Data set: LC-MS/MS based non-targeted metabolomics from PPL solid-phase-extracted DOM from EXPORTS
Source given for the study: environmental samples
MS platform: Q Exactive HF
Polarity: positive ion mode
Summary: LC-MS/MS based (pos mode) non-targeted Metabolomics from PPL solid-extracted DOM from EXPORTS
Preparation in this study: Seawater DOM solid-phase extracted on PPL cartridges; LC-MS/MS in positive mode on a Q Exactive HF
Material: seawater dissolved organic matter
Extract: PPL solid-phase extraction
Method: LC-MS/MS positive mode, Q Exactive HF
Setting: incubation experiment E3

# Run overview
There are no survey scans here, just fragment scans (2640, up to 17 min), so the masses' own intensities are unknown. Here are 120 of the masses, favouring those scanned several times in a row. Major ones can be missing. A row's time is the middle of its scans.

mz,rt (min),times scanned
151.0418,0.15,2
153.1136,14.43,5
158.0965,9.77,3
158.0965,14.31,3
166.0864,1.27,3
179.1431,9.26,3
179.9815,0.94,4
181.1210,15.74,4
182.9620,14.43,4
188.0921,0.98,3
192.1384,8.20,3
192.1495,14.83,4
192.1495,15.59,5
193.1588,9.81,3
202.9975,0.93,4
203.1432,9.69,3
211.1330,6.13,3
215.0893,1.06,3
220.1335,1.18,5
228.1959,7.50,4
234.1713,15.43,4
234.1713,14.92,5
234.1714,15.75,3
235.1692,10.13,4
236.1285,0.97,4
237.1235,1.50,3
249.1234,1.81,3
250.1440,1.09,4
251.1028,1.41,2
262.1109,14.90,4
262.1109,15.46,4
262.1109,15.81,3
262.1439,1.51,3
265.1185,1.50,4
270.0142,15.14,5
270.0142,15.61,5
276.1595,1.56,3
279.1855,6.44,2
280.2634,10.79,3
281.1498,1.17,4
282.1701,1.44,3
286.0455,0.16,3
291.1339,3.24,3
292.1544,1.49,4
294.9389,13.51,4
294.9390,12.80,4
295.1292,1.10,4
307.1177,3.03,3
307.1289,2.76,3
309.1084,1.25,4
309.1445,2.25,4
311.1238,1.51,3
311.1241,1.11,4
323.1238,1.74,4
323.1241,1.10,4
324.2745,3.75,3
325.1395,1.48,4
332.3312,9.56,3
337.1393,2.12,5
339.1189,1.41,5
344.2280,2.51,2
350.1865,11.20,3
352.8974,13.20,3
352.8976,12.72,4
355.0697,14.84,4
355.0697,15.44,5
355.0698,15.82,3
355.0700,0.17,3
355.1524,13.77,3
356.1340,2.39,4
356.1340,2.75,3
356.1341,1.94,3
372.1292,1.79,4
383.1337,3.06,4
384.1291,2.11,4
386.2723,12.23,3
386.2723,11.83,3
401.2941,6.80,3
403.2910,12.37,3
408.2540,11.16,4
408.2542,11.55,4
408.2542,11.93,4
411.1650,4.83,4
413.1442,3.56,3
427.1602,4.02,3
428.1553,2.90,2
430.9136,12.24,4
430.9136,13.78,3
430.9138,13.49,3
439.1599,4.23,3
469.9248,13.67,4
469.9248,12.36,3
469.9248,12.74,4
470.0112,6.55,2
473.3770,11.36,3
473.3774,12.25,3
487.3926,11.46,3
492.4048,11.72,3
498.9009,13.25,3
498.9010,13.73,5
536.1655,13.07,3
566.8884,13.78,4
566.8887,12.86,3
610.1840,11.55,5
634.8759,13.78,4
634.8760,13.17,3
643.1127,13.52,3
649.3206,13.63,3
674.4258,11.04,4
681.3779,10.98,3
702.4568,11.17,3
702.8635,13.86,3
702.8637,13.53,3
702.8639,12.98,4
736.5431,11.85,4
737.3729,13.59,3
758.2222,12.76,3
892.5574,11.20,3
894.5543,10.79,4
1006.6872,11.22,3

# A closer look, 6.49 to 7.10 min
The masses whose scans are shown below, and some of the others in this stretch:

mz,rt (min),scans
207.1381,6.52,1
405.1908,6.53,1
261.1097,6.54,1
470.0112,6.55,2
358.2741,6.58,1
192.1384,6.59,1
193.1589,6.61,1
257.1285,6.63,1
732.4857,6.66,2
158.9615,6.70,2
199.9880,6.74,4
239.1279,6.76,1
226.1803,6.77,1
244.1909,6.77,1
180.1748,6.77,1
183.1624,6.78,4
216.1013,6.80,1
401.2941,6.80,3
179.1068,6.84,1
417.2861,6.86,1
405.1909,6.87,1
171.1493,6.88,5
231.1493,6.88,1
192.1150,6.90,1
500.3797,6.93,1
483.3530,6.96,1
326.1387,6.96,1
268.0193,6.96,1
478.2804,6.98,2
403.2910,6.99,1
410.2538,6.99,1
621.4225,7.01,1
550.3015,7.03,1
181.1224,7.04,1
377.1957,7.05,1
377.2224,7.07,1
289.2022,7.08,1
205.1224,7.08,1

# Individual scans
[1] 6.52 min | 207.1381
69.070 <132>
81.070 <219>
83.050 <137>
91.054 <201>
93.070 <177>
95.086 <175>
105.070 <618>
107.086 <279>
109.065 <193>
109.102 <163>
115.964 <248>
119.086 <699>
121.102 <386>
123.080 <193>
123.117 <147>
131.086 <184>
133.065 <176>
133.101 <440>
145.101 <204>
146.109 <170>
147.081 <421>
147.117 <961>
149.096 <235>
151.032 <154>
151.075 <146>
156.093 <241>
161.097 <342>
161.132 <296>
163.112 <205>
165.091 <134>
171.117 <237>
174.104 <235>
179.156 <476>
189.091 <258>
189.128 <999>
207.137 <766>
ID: Precursor loses H2O to 189.128, CH2O2 to 161.132, C2H6O to 161.097, C2H4O2 to 147.117. Tentative formulas, best first: C13H19O2+ 0.94. Under C13H19O2+: fragments: 189.128 C13H17O+, 171.117 C13H15+, 165.091 C10H13O2+, 163.112 C11H15O+, 161.132 C12H17+, 161.097 C11H13O+, 151.075 C9H11O2+, 149.096 C10H13O+, 147.117 C11H15+, 147.081 C10H11O+, 145.101 C11H13+, 133.101 C10H13+, 133.065 C9H9O+, 131.086 C10H11+, 123.117 C9H15+, 123.080 C8H11O+, 121.102 C9H13+, 119.086 C9H11+, 109.102 C8H13+, 109.065 C7H9O+, 107.086 C8H11+, 105.070 C8H9+, 95.086 C7H11+, 93.070 C7H9+, 91.054 C7H7+, 83.050 C5H7O+, 81.070 C6H9+, 69.070 C5H9+. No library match.

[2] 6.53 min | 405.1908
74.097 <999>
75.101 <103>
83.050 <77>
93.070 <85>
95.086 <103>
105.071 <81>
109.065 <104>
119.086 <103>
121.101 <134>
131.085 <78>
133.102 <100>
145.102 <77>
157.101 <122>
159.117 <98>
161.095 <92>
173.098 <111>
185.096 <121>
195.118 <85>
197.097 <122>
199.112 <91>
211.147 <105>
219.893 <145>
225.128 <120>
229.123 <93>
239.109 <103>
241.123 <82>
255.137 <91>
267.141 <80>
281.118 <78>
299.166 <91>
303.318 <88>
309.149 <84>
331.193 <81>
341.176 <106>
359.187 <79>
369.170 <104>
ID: Composition C22H29O7+; not identified further.

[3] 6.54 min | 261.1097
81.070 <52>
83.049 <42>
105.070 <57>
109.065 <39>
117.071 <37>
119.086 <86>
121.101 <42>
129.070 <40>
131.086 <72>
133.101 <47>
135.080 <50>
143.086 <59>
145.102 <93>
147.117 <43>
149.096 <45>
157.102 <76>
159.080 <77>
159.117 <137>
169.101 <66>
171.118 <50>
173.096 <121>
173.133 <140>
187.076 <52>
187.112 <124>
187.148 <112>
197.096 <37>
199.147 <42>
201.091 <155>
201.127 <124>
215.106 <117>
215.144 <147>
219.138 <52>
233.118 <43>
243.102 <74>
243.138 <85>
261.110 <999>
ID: Ion C13H18NaO4+, likely [M+Na]+ of C13H18O4; structure open. Confidence 0.86.
Peaks:
- 261.110: precursor
- 201.091: C13H13O2+
- 187.112: C13H15O+
- 187.076: C12H11O2+
- 173.096: C12H13O+
- 169.101: C13H13+
- 159.117: C12H15+
- 159.080: C11H11O+
- 157.102: C12H13+
- 149.096: C10H13O+
- 147.117: C11H15+
- 145.102: C11H13+
- 143.086: C11H11+
- 135.080: C9H11O+
- 133.101: C10H13+
- 131.086: C10H11+
- 129.070: C10H9+
- 121.101: C9H13+
- 119.086: C9H11+
- 117.071: C9H9+
- 109.065: C7H9O+
- 105.070: C8H9+
- 83.049: C5H7O+
- 81.070: C6H9+

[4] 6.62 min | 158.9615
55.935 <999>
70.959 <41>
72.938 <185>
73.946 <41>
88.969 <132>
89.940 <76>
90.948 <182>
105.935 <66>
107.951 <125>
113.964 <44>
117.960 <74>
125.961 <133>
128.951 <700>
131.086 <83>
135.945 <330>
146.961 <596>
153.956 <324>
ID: Reads as salt cluster ion. Confidence 0.80.

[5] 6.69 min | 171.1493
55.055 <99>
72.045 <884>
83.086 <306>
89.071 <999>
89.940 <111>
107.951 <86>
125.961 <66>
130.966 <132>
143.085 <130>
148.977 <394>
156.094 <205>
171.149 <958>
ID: [M+H]+ of C9H18N2O; best candidate, uncertain: 3-Cyclohexyl-1,1-dimethylurea, CN(C)C(=O)NC1CCCCC1. Confidence 0.55.
Peaks:
- 171.149: precursor
- 89.071: C3H9N2O+
- 83.086: C6H11+
- 72.045: C3H6NO+
- 55.055: C4H7+
Possible structures for C9H18N2O [M+H]+ (probability):
- 55% 3-Cyclohexyl-1,1-dimethylurea, CN(C)C(=O)NC1CCCCC1
- 45% something else

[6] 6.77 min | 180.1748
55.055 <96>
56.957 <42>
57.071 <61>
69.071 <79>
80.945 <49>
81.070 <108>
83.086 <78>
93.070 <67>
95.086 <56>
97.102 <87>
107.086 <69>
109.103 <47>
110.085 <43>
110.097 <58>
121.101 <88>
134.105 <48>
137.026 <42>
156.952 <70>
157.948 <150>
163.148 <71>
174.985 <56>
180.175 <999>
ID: Ion C12H22N+, likely [M+H]+ of C12H21N; structure open. Confidence 0.87.
Peaks:
- 180.175: precursor
- 163.148: C12H19+
- 121.101: C9H13+
- 110.097: C7H12N+
- 107.086: C8H11+
- 97.102: C7H13+
- 95.086: C7H11+
- 93.070: C7H9+
- 83.086: C6H11+
- 81.070: C6H9+
- 69.071: C5H9+
- 57.071: C4H9+
- 55.055: C4H7+

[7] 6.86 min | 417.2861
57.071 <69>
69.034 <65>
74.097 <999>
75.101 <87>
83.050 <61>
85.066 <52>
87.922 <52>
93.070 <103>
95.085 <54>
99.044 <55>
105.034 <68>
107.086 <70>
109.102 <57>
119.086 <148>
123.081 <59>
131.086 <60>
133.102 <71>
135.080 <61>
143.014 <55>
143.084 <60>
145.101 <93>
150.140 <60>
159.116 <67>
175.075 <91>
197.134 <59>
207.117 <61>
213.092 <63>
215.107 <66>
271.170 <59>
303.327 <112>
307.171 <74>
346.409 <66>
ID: Small ions: 145.101 C11H13+, 135.080 C9H11O+, 133.102 C10H13+, 131.086 C10H11+, 123.081 C8H11O+, 119.086 C9H11+, 107.086 C8H11+, 99.044 C5H7O2+, 95.085 C7H11+, 93.070 C7H9+, 83.050 C5H7O+, 74.097 C4H12N+, 69.034 C4H5O+. Tentative formulas, best first: C23H37N4O3+ 0.24. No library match.

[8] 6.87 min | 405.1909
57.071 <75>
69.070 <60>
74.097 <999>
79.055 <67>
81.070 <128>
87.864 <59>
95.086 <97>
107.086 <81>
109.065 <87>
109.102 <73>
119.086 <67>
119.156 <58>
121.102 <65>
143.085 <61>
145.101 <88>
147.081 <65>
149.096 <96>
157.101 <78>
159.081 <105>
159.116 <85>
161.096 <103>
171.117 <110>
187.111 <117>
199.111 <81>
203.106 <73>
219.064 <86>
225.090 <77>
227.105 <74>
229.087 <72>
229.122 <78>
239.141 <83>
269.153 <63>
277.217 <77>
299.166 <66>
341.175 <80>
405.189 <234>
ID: Ion formula probably C22H29O7+. Much of the strong signal is not assigned to this ion.

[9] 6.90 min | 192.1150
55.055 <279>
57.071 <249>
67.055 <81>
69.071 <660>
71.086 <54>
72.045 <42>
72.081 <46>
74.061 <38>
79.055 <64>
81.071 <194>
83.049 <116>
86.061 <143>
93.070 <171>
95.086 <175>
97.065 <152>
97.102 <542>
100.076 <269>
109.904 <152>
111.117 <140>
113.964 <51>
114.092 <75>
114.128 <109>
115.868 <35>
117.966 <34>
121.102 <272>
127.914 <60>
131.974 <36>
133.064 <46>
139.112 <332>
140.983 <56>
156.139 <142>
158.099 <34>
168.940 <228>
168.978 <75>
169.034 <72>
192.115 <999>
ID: Precursor loses HCl to 156.139. Small ions: 156.139 C9H18NO+, 139.112 C9H15O+, 121.102 C9H13+, 114.128 C7H16N+, 114.092 C6H12NO+, 111.117 C8H15+, 100.076 C5H10NO+, 97.102 C7H13+, 97.065 C6H9O+, 95.086 C7H11+, 93.070 C7H9+, 83.049 C5H7O+, 81.071 C6H9+, 79.055 C6H7+, 74.061 C3H8NO+, 72.081 C4H10N+, 72.045 C3H6NO+, 71.086 C5H11+, 69.071 C5H9+, 67.055 C5H7+, 57.071 C4H9+. No confident formula. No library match.

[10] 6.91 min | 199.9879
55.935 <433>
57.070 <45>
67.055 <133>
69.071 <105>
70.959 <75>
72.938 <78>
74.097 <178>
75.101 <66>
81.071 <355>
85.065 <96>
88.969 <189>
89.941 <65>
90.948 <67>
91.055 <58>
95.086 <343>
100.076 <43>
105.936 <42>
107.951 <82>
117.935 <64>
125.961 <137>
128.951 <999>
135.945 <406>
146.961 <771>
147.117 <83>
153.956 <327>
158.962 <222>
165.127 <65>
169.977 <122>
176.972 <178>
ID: Reads as inorganic or metal-containing ion. Confidence 0.80.

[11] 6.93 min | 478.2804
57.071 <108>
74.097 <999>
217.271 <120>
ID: Ion formula probably C26H40NO7+. This scan alone may not settle the call. Confidence 0.82.
Peaks:
- 74.097: C4H12N+
- 57.071: C4H9+

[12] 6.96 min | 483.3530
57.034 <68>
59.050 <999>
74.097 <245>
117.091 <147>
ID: [M+H]+ of C24H50O9; probably PPG (8), CC(O)COC(C)COC(C)COC(C)COC(C)COC(C)COC(C)COC(C)CO or a near isomer. Confidence 0.78. Likely class: Organooxygen compounds.
Peaks:
- 117.091: C6H13O2+
- 59.050: C3H7O+
- 57.034: C3H5O+
Possible structures for C24H50O9 [M+H]+ (probability):
- 43% PPG (8), CC(O)COC(C)COC(C)COC(C)COC(C)COC(C)COC(C)COC(C)CO
- 6% CC(O)COC(C)COC(C)COC(C)COCC(C)OCC(C)OCC(C)OCC(C)O
- 51% something else

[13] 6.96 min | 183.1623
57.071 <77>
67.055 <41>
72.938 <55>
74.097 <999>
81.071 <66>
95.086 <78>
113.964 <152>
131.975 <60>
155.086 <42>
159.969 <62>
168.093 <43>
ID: Small ions: 74.097 C4H12N+. No confident formula. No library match.

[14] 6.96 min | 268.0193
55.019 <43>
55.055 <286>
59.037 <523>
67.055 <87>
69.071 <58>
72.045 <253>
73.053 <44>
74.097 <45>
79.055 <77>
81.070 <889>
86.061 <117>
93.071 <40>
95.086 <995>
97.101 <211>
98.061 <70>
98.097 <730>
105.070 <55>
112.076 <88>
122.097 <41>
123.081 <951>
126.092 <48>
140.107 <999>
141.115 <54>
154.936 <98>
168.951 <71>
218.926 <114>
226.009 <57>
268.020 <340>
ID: No confident formula. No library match.

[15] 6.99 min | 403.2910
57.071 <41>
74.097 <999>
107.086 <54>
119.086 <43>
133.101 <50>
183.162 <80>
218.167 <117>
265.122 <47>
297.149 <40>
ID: Small ions: 133.101 C10H13+, 107.086 C8H11+, 74.097 C4H12N+. Tentative formulas, best first: C19H39N4O5+ 0.16. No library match.

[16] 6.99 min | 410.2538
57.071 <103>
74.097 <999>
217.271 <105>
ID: Ion formula probably C22H36NO6+. Confidence 0.68.
Peaks:
- 74.097: C4H12N+
- 57.071: C4H9+
Possible structures for C22H35NO6 [M+H]+ (probability):
- 25% CCCCNC(=O)C1OC2OC3(CCCCC3)OC2C2OC3(CCCCC3)OC12
- 75% something else

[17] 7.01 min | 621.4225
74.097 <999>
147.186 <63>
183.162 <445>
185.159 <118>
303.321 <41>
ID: Small ions: 74.097 C4H12N+. Tentative formulas, best first: C33H57N4O7+ 0.09. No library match.

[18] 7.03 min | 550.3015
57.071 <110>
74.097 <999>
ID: Small ions: 74.097 C4H12N+, 57.071 C4H9+. Tentative formulas, best first: C29H44NO9+ 0.52. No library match.

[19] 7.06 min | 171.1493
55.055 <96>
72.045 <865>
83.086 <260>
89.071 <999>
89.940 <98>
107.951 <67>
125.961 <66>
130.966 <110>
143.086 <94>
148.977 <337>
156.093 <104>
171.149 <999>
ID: [M+H]+ of C9H18N2O; best candidate, uncertain: 3-Cyclohexyl-1,1-dimethylurea, CN(C)C(=O)NC1CCCCC1. Confidence 0.55.
Peaks:
- 171.149: precursor
- 89.071: C3H9N2O+
- 83.086: C6H11+
- 72.045: C3H6NO+
- 55.055: C4H7+
Possible structures for C9H18N2O [M+H]+ (probability):
- 55% 3-Cyclohexyl-1,1-dimethylurea, CN(C)C(=O)NC1CCCCC1
- 45% something else

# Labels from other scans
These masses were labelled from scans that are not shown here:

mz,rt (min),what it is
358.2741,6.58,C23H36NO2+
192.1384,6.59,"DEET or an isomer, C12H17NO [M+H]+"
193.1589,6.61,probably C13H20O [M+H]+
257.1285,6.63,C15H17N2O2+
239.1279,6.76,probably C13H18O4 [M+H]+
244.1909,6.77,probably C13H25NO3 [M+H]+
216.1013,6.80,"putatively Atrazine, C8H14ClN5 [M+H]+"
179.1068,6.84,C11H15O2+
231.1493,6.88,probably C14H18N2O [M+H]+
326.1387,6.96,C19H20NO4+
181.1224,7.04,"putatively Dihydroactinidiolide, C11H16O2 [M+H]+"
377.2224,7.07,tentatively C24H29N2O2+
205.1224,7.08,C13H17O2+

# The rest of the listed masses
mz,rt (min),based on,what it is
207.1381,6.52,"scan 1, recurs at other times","unlabelled (perhaps background, or a peak's tail)"
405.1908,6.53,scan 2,probably C22H29O7+
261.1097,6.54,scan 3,probably C13H18O4 [M+Na]+
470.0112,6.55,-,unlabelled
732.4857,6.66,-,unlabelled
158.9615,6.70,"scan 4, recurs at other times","probably a salt cluster ion (perhaps background, or a peak's tail)"
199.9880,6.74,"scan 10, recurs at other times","probably an inorganic or metal-containing ion (perhaps background, or a peak's tail)"
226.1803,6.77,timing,probably [M+H-H2O]+ of the molecule that gives 244.1909 (C13H25NO3)
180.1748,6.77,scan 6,probably C12H21N [M+H]+
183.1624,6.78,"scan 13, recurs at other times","unlabelled (perhaps background, or a peak's tail)"
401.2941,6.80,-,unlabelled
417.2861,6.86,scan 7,unlabelled
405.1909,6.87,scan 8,tentatively C22H29O7+ (the spectrum may be mixed)
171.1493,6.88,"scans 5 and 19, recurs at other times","tentatively 3-Cyclohexyl-1,1-dimethylurea, C9H18N2O [M+H]+ (perhaps background, or a peak's tail)"
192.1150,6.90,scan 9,unlabelled
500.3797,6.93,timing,"probably [M+NH4]+ of the molecule that gives 483.3530 (likely PPG (8) or an isomer), usually a lab contaminant"
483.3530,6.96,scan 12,"likely PPG (8) or an isomer, C24H50O9 [M+H]+, usually a lab contaminant"
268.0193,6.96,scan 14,unlabelled
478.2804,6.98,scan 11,tentatively C26H40NO7+
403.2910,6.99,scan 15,unlabelled
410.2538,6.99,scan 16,tentatively C22H36NO6+
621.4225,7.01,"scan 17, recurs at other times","unlabelled (perhaps background, or a peak's tail)"
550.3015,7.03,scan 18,unlabelled
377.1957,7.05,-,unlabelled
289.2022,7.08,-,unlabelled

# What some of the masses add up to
- At 6.77 min, 2 masses probably come from one molecule, C13H25NO3: 244.1909 [M+H]+ and 226.1803 [M+H-H2O]+.
- At 6.96 min, 2 masses probably come from one molecule, likely PPG (8) or an isomer (C24H50O9), usually a lab contaminant: 483.3530 [M+H]+ and 500.3797 [M+NH4]+.